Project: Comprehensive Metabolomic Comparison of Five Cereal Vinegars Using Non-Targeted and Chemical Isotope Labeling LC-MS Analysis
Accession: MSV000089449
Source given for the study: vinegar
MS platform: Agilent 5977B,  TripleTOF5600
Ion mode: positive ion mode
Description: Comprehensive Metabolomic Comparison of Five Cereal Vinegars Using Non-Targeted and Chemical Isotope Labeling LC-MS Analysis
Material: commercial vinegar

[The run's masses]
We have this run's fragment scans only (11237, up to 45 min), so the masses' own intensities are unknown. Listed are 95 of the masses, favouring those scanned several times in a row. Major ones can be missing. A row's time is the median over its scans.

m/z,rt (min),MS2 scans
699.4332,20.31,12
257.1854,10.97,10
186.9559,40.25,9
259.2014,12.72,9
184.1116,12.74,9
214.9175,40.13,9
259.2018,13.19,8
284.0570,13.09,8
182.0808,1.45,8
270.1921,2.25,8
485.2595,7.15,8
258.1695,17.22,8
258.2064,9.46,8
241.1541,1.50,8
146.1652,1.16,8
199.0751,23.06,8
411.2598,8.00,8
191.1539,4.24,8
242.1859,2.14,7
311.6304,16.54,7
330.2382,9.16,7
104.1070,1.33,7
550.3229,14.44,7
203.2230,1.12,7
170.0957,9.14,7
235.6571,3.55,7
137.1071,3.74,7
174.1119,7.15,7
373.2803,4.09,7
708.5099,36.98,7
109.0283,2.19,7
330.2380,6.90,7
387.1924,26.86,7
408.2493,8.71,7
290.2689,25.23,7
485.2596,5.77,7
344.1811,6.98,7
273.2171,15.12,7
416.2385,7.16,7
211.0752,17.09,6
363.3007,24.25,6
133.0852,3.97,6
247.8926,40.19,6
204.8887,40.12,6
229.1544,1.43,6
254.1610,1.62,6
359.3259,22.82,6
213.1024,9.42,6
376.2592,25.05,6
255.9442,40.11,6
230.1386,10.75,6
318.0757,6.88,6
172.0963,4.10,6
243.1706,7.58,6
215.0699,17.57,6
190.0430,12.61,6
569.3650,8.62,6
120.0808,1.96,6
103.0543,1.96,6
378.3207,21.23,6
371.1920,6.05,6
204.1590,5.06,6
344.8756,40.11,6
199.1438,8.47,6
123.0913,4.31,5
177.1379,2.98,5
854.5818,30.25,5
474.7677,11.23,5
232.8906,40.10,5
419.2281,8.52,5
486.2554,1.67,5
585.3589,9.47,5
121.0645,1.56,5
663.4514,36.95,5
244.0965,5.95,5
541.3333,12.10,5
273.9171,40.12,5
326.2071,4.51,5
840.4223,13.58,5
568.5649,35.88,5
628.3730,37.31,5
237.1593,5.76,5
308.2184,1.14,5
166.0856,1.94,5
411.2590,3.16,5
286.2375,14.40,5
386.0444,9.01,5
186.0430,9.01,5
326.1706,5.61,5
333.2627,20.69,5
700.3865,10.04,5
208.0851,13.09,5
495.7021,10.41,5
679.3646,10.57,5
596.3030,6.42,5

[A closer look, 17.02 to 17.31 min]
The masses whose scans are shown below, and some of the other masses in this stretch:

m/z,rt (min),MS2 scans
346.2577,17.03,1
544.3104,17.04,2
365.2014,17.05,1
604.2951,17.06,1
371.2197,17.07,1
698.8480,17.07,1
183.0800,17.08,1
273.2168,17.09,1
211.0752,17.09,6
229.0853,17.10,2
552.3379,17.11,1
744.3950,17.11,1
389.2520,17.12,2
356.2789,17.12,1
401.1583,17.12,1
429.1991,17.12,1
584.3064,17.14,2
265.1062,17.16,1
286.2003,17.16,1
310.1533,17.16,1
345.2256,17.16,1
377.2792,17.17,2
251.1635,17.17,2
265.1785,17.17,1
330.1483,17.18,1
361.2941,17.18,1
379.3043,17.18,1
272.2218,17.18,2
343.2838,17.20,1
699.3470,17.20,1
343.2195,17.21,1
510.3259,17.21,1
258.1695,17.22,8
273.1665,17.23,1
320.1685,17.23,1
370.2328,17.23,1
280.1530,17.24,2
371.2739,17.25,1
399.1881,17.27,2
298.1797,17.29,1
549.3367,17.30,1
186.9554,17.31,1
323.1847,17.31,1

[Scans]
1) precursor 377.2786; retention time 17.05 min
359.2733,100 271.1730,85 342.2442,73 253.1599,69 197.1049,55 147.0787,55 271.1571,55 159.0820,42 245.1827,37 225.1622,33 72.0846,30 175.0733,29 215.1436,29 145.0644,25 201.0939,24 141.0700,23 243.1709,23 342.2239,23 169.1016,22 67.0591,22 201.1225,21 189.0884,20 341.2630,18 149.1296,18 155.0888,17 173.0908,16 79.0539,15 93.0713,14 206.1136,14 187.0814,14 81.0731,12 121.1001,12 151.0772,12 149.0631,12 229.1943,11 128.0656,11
Neutral losses: H2O + NH3 to 342.2442. Fragment formulas: 342.2442 C22H32NO2+, 243.1709 C12H23N2O3+, 215.1436 C15H19O+, 169.1016 C13H13+, 145.0644 C10H9O+, 141.0700 C11H9+. Ion formula C22H37N2O3+; adduct and structure open.

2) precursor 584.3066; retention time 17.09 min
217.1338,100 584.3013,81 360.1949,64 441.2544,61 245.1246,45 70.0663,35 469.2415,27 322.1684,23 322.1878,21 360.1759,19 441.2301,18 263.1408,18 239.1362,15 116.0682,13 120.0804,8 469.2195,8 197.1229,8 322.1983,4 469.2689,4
By mass alone: 120.0804 C8H10N+, 70.0663 C4H8N+. Possible markers: 70.0663 (proline immonium).

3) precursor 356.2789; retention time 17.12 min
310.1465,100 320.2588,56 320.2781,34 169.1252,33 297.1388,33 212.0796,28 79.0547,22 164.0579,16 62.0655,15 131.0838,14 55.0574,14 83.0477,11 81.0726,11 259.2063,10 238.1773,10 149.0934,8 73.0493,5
Neutral losses: 2 H2O to 320.2588. Fragments: 320.2588 C20H34NO2+, 79.0547 C6H7+. Ion formula probably C20H38NO4+. Some main peaks are unassigned, so the spectrum may be mixed.

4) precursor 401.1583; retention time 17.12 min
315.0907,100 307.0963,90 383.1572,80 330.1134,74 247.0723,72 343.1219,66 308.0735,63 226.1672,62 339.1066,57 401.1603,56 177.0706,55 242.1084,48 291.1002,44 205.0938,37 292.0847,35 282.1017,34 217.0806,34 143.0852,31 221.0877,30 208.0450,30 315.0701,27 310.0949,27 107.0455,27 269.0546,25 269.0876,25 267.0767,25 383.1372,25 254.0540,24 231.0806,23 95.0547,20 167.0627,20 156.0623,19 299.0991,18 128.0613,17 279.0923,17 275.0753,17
Ion formula probably C22H25O7+. This scan alone may not settle the call.

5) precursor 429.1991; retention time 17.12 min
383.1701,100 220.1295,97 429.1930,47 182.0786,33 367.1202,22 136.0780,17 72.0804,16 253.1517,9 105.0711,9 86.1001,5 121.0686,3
By mass alone: 105.0711 C8H9+, 72.0804 C4H10N+.

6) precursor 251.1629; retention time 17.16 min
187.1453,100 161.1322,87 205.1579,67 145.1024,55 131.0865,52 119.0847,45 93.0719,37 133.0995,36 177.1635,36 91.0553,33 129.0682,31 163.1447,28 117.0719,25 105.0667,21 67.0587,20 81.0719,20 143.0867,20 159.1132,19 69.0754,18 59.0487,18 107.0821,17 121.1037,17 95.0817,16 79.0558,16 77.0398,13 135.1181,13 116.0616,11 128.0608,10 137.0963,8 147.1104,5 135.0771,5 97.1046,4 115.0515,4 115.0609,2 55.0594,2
Neutral losses: CH2O2 to 205.1579, C2H2O3 to 177.1635. Ion formula probably C15H23O3+. This spectrum alone may not be enough to confirm it. Some main peaks are unassigned, so the spectrum may be mixed.

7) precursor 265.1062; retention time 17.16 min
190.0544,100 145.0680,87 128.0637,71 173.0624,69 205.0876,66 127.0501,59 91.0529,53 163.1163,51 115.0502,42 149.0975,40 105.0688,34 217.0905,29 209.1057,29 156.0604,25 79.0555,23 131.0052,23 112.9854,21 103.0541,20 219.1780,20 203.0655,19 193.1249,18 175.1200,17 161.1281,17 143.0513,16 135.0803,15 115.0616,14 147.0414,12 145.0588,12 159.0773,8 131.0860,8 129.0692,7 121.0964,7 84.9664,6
Neutral losses: C6H10O5 to 103.0541. Ion formula C14H17O5+; adduct and structure open. This scan alone may not settle the call. Some main peaks are unassigned, so the spectrum may be mixed.

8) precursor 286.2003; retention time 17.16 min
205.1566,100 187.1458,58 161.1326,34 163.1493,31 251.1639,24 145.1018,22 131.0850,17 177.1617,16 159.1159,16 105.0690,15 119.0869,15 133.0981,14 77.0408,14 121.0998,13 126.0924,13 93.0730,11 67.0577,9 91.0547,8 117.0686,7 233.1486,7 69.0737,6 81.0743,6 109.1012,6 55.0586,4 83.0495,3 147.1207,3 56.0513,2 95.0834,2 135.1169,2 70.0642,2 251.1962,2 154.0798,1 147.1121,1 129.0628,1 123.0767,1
Neutral losses: H2O + NH3 to 251.1639. By mass alone: 109.1012 C8H13+.

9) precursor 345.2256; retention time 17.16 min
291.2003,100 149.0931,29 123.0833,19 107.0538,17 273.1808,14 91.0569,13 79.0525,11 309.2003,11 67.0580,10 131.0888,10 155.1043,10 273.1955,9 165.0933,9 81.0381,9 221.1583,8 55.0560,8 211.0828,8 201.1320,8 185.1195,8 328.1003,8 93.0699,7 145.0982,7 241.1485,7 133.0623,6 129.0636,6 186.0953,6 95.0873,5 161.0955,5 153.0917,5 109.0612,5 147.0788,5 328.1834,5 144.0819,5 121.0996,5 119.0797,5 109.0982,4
Assigned product ions: 161.0955 C11H13O+, 153.0917 C9H13O2+, 93.0699 C7H9+. Ion formula probably C18H33O6+. Some main peaks are unassigned, so the spectrum may be mixed.

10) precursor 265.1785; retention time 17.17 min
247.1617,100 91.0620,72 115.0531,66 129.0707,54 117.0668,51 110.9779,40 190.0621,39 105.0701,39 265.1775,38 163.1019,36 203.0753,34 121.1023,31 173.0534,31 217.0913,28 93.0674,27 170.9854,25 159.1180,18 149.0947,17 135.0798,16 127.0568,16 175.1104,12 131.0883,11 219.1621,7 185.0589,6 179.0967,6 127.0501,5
Ion formula probably C16H25O3+. This scan alone may not settle the call. Some main peaks are unassigned, so the spectrum may be mixed.

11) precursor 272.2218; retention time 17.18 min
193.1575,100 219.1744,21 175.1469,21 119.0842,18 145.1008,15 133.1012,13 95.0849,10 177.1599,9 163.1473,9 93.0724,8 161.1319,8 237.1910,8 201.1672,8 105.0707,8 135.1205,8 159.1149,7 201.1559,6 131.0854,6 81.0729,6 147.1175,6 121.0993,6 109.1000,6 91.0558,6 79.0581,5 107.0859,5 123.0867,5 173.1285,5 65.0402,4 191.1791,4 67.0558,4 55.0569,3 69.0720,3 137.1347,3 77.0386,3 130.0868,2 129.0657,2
Not annotated.

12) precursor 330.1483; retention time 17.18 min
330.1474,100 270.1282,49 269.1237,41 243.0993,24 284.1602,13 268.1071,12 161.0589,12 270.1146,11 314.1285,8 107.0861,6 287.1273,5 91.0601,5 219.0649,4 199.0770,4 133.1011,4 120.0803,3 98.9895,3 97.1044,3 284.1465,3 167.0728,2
Neutral losses: C2H4O2 to 270.1282. By mass alone: 133.1011 C10H13+, 120.0803 C8H10N+, 107.0861 C8H11+.

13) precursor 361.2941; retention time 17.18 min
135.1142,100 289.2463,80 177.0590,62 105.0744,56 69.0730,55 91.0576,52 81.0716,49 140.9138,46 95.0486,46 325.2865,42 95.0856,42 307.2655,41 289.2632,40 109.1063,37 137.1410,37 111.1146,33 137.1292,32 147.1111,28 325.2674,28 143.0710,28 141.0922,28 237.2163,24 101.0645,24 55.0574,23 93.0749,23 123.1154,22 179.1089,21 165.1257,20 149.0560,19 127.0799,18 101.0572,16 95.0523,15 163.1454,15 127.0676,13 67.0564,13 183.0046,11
Neutral losses: 3 H2O to 307.2655. Ion formula C20H41O5+; adduct and structure open. This scan alone may not settle the call. Some main peaks are unassigned, so the spectrum may be mixed.

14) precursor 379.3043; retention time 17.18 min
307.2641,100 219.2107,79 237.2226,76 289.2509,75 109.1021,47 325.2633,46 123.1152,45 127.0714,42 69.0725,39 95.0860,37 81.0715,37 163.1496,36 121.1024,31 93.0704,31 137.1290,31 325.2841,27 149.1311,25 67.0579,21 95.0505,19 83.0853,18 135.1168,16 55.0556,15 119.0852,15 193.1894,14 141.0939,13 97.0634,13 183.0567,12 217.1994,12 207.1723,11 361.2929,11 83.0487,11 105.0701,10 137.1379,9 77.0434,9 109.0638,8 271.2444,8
Ion formula probably C20H43O6+. Another ion of the same compound would help confirm this.

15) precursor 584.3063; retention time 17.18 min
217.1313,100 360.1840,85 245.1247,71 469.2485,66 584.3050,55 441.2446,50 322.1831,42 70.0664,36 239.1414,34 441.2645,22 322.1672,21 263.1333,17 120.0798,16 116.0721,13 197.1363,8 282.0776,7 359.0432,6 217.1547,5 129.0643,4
Likely formula C30H41N5O7 ([M+H]+, ion C30H42N5O7+). This scan alone may not settle the call.
Candidates for C30H41N5O7 [M+H]+, with the chance of each: CCC(C)C(NC(=O)C1CCC(=O)N1)C(=O)N1CCCC1C(=O)NC(Cc1ccccc1)C(=O)N1CCCC1C(=O)O (in silico) (0.11); other (0.89)

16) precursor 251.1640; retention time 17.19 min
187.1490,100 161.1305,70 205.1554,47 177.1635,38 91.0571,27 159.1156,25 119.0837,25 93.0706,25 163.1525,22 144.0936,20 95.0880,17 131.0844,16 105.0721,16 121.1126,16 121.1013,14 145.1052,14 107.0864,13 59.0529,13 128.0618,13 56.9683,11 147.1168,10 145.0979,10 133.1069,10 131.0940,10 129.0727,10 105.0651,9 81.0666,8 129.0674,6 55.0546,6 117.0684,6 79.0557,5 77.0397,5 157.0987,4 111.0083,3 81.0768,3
Neutral losses: CH2O2 + H2O to 187.1490, C2H2O3 to 177.1635. By mass alone: 147.1168 C11H15+, 121.1013 C9H13+, 107.0864 C8H11+, 93.0706 C7H9+, 55.0546 C4H7+.

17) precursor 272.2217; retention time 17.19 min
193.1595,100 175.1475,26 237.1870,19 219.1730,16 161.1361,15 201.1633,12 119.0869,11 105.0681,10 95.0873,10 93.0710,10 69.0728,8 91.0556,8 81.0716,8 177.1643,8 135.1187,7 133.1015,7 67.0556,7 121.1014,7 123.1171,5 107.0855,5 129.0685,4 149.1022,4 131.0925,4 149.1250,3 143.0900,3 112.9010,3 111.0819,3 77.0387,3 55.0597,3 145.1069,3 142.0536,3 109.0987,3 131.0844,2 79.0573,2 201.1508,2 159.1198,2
Neutral losses: H2O + NH3 to 237.1870. By mass alone: 123.1171 C9H15+. Ranked ion formulas (unconfirmed): C15H30NO3+ 0.47.

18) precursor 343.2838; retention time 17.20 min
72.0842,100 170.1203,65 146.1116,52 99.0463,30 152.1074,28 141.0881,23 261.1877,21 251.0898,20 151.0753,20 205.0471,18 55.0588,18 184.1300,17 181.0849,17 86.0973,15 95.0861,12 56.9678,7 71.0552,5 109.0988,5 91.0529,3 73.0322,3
By mass alone: 95.0861 C7H11+, 86.0973 C5H12N+.

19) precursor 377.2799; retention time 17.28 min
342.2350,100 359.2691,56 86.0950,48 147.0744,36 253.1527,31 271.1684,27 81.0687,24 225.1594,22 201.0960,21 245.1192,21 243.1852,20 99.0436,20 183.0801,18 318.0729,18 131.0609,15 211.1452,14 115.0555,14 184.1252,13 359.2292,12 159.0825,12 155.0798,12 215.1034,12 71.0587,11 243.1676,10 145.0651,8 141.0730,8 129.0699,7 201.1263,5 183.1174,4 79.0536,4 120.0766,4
Neutral losses: H2O to 359.2691. Fragments: 359.2691 C22H35N2O2+, 243.1852 C16H23N2+, 225.1594 C12H21N2O2+, 183.0801 C13H11O+, 131.0609 C8H7N2+, 99.0436 C5H7O2+. Ion formula probably C22H37N2O3+.

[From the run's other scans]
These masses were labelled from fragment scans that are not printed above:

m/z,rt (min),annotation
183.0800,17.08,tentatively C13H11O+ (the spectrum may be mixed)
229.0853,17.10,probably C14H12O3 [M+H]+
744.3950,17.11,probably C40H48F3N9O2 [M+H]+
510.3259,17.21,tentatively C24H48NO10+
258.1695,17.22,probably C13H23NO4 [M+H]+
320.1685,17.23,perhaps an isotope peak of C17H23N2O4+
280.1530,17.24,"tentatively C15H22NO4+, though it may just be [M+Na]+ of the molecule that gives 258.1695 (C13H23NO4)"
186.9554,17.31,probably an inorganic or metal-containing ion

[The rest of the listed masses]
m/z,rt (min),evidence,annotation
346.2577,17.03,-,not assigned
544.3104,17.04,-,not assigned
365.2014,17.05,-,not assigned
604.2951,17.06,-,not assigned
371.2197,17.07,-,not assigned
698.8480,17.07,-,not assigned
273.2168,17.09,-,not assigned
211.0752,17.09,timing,probably [M+H-H2O]+ of the molecule that gives 229.0853 (C14H12O3)
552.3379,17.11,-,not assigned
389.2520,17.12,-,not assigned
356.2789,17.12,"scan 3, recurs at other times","tentatively C20H38NO4+ (the spectrum may be mixed) (perhaps background, or a peak's tail)"
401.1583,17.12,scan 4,tentatively C22H25O7+
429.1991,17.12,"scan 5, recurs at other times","not assigned (perhaps background, or a peak's tail)"
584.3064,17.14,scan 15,probably C30H41N5O7 [M+H]+
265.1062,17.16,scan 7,probably C14H17O5+ (the spectrum may be mixed)
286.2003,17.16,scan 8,not assigned
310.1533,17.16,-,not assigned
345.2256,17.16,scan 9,tentatively C18H33O6+ (the spectrum may be mixed)
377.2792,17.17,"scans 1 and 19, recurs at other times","probably C22H37N2O3+ (perhaps background, or a peak's tail)"
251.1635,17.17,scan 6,tentatively C15H23O3+ (the spectrum may be mixed)
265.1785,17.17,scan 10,tentatively C16H25O3+ (the spectrum may be mixed)
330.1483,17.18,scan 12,not assigned
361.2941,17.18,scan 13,probably C20H41O5+ (the spectrum may be mixed)
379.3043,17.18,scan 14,tentatively C20H43O6+
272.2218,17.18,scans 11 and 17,not assigned
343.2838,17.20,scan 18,not assigned
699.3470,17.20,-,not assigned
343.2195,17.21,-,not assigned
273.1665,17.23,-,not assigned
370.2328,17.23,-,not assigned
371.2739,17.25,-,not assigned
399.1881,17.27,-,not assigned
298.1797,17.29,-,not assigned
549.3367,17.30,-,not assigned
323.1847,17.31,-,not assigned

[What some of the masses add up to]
- At 17.10 min, 2 masses probably come from one molecule, C14H12O3: 229.0853 [M+H]+ and 211.0752 [M+H-H2O]+.